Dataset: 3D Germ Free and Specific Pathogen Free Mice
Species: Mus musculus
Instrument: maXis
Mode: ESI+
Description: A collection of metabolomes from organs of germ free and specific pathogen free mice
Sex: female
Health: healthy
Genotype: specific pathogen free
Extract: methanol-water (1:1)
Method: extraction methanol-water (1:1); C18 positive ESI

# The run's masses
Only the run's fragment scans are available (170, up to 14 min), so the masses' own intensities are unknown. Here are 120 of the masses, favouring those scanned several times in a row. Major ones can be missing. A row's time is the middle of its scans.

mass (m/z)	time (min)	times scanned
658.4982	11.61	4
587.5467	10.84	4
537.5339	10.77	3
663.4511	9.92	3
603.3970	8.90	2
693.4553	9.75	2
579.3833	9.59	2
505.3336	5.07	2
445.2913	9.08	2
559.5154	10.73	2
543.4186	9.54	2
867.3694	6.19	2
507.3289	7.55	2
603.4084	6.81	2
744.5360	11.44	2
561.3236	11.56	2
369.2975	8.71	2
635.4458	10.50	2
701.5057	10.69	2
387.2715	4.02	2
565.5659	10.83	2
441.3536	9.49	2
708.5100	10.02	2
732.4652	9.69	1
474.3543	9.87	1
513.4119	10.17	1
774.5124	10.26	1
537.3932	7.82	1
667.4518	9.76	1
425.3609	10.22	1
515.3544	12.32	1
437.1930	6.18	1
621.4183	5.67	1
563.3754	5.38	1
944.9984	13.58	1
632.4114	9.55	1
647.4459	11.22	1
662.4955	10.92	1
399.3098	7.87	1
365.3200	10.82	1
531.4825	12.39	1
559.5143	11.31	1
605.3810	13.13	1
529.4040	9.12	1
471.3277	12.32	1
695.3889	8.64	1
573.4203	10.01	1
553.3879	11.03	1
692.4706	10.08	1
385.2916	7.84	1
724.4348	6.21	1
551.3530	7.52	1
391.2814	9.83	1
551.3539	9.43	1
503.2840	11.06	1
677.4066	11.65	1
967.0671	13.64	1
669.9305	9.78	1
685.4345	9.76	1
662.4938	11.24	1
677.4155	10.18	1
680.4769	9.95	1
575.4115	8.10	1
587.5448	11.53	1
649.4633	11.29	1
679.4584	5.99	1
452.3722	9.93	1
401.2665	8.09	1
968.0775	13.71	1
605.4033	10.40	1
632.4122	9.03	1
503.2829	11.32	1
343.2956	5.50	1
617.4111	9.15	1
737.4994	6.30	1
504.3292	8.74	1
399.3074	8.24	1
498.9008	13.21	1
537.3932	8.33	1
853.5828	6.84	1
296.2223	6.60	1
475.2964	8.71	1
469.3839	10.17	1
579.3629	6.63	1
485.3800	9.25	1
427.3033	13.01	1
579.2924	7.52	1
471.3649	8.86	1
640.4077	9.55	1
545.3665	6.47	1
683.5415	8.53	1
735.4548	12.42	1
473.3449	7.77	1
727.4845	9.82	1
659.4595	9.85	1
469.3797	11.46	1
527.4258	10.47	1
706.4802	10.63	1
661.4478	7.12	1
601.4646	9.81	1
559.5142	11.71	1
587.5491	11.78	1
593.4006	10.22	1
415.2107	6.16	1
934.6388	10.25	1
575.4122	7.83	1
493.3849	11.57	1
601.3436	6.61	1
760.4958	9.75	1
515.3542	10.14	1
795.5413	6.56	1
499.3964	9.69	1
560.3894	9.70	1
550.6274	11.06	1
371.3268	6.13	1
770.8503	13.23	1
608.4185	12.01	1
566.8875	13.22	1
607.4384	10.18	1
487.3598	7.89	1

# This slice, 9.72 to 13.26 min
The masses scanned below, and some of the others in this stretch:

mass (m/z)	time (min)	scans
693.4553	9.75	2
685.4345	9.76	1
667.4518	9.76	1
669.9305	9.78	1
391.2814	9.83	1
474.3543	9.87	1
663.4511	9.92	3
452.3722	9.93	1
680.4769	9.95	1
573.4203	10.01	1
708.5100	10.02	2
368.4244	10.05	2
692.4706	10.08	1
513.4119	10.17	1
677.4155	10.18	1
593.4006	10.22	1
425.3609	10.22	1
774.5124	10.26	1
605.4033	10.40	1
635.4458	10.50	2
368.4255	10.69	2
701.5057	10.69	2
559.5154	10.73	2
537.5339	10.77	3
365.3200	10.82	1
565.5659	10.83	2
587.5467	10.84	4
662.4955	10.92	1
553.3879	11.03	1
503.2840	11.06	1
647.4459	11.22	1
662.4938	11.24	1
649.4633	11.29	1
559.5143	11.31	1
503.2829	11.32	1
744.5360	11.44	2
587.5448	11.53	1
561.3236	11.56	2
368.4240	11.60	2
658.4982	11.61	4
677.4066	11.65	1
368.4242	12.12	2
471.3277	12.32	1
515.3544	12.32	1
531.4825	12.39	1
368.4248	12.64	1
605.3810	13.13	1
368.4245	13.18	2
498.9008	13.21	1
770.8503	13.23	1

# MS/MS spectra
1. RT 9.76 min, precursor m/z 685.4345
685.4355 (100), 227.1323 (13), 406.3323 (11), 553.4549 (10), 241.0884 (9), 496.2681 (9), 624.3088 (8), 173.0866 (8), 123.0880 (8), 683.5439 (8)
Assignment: Ion formula C42H63NaO4P+; adduct and structure open. This ion alone may not settle the call.

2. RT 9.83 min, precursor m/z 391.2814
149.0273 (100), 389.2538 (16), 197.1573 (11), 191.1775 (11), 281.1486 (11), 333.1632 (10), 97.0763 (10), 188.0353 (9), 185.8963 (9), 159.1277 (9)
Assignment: Best ion formula, uncertain: C22H40NaO4+. Some main peaks are unassigned, so the spectrum may be mixed.

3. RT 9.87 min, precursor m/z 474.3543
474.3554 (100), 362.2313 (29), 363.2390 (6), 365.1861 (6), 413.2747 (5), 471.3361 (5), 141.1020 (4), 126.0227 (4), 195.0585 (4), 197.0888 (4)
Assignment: Best ion formula, uncertain: C29H48NO4+. This scan alone may not settle the call.

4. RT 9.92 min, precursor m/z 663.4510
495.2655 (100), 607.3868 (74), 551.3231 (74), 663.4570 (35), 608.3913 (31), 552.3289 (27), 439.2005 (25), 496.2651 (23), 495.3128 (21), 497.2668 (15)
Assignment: [M+H]+ of C42H63O4P; best candidate, uncertain: Tris(2,4-di-tert-butylphenyl)phosphate, CC(C)(C)c1ccc(OP(=O)(Oc2ccc(C(C)(C)C)cc2C(C)(C)C)Oc2ccc(C(C)(C)C)cc2C(C)(C)C)c(C(C)(C)C)c1.

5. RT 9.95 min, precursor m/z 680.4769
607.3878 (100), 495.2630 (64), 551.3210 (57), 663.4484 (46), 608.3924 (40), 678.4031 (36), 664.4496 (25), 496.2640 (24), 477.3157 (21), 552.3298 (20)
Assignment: Appears at about the same time as scan 4, and together they fit one molecule, C42H63O4P, as [M+H]+ there and [M+NH4]+ here. So this ion is probably C42H67NO4P+.

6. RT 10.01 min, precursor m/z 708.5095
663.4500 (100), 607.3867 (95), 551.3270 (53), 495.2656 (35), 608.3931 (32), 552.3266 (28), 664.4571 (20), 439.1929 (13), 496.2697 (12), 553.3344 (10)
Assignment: Best ion formula, uncertain: C49H67NNaO+. This scan alone may not settle the call. Confidence 0.76.
Fragment ions:
  663.4500 = C47H60NaO+ (C2H7N lost)
  552.3266 = C38H43NNaO+
  551.3270 = C39H44NaO+
  495.2656 = C35H36NaO+

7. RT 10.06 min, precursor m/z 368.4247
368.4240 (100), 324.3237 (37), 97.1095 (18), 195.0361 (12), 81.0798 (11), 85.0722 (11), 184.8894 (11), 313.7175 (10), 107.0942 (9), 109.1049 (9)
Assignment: Best ion formula, uncertain: C25H54N+.

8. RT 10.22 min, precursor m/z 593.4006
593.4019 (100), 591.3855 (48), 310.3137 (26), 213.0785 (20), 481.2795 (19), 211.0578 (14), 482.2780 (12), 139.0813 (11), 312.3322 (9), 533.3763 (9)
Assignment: Best ion formula, uncertain: C32H58NaO8+. This scan alone may not settle the call.

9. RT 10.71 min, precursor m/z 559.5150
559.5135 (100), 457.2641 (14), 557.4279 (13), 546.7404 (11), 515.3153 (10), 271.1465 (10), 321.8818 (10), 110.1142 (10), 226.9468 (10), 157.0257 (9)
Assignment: Best ion formula, uncertain: C34H68N2NaO2+. This ion alone may not settle the call.

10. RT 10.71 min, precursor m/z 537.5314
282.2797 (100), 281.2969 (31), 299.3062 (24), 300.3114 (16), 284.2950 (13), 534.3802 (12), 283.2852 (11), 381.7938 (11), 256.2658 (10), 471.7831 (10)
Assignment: Best ion formula, uncertain: C34H69N2O2+. This scan alone may not settle the call. Confidence 0.79.
Candidates for C34H68N2O2 [M+H]+, with the chance of each:
  N-[2-(hexadecanoylamino)ethyl]hexadecanamide, CCCCCCCCCCCCCCCC(=O)NCCNC(=O)CCCCCCCCCCCCCCC 28%
  2-hexyl-N-[2-(2-hexyldecanoylamino)ethyl]decanamide, CCCCCCCCC(CCCCCC)C(=O)NCCNC(=O)C(CCCCCC)CCCCCCCC 3%
  other 69%
Fragment ions:
  299.3062 = C18H39N2O+
  284.2950 = C18H38NO+
  282.2797 = C18H36NO+

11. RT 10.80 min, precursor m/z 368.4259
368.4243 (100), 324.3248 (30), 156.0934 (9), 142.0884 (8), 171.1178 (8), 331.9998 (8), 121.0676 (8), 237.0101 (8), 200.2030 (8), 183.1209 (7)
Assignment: Best ion formula, uncertain: C25H54N+. This scan alone may not settle the call.

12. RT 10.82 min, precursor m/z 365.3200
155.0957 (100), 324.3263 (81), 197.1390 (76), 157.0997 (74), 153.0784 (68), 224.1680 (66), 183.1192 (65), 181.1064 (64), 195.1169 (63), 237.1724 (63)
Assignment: Best ion formula, uncertain: C27H41+. Some main peaks are unassigned, so the spectrum may be mixed.

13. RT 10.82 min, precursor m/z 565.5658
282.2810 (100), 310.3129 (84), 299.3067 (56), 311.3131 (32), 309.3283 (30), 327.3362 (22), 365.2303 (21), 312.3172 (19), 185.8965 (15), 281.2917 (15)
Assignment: Best ion formula, uncertain: C36H73N2O2+. Some main peaks are unassigned, so the spectrum may be mixed.

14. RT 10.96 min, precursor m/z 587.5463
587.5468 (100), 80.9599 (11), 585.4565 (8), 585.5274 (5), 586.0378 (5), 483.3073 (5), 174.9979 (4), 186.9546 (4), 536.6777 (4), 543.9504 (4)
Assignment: Best ion formula, uncertain: C36H72N2NaO2+. This ion alone may not settle the call.

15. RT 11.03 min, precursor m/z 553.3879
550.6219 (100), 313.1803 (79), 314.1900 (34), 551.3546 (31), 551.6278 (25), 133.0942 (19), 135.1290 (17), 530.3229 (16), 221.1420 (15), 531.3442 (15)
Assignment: Best ion formula, uncertain: C33H54NaO5+. This scan alone may not settle the call. Some main peaks are unassigned, so the spectrum may be mixed.

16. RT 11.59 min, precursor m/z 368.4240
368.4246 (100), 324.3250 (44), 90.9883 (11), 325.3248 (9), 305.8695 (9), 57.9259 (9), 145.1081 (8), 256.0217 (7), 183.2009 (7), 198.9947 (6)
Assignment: Best ion formula, uncertain: C25H54N+. This scan alone may not settle the call.

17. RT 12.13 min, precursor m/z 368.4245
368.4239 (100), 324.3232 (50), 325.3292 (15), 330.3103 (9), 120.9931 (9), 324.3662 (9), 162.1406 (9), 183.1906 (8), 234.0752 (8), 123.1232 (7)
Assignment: Best ion formula, uncertain: C25H54N+.

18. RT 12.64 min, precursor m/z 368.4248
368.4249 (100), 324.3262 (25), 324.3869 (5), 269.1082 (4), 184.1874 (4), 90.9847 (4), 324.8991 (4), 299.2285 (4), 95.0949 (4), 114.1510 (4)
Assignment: Best ion formula, uncertain: C25H54N+.

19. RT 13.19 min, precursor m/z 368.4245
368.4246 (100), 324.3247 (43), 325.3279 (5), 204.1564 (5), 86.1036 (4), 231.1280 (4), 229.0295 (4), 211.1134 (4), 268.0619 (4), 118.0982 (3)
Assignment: Best ion formula, uncertain: C25H54N+.

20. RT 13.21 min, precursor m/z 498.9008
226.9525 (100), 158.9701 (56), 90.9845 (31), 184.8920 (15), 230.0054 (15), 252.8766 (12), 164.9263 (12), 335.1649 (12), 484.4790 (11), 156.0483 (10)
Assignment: Likely salt cluster ion. This scan alone may not settle the call. Confidence 0.77.

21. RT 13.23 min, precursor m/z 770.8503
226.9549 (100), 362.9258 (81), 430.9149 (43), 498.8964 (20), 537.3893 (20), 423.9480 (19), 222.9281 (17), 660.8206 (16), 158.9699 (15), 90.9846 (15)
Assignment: Likely salt cluster ion. This scan alone may not settle the call. Confidence 0.88.

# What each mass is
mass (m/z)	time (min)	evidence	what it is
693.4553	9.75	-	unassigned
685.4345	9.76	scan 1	probably C42H63NaO4P+
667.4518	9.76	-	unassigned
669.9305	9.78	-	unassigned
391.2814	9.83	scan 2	tentatively C22H40NaO4+ (the spectrum may be mixed)
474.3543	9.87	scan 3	tentatively C29H48NO4+
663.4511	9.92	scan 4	tentatively Tris(2,4-di-tert-butylphenyl)phosphate, C42H63O4P [M+H]+, usually a lab contaminant
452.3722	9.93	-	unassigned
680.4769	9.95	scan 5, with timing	probably [M+NH4]+ of the molecule that gives 663.4511 (tentatively Tris(2,4-di-tert-butylphenyl)phosphate), usually a lab contaminant
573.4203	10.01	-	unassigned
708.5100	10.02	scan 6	tentatively C49H67NNaO+
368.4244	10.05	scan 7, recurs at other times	tentatively C25H54N+ (perhaps background, or a peak's tail)
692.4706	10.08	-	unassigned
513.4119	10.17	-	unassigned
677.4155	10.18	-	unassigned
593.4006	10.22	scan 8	tentatively C32H58NaO8+
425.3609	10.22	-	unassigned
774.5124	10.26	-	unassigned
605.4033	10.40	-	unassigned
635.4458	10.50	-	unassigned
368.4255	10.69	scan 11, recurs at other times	tentatively C25H54N+ (perhaps background, or a peak's tail)
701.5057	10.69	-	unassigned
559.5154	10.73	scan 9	tentatively C34H68N2NaO2+
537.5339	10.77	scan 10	tentatively C34H69N2O2+
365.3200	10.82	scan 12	tentatively C27H41+ (the spectrum may be mixed)
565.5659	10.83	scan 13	tentatively C36H73N2O2+ (the spectrum may be mixed)
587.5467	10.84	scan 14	tentatively C36H72N2NaO2+
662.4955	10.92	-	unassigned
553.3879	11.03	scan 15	tentatively C33H54NaO5+ (the spectrum may be mixed)
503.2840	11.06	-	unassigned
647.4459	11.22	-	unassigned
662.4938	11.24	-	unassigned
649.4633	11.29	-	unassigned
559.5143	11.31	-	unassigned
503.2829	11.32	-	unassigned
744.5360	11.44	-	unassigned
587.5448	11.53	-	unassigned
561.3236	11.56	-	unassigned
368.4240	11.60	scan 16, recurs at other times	tentatively C25H54N+ (perhaps background, or a peak's tail)
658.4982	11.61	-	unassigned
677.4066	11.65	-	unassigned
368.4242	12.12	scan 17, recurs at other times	tentatively C25H54N+ (perhaps background, or a peak's tail)
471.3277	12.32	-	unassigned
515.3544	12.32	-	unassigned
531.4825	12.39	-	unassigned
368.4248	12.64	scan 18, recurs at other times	tentatively C25H54N+ (perhaps background, or a peak's tail)
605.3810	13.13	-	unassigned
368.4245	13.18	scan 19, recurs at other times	tentatively C25H54N+ (perhaps background, or a peak's tail)
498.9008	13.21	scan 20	probably a salt cluster ion
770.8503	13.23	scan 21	probably a salt cluster ion

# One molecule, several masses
- At 9.92 min, 2 masses probably come from one molecule, tentatively Tris(2,4-di-tert-butylphenyl)phosphate (C42H63O4P), usually a lab contaminant: 663.4511 [M+H]+ and 680.4769 [M+NH4]+.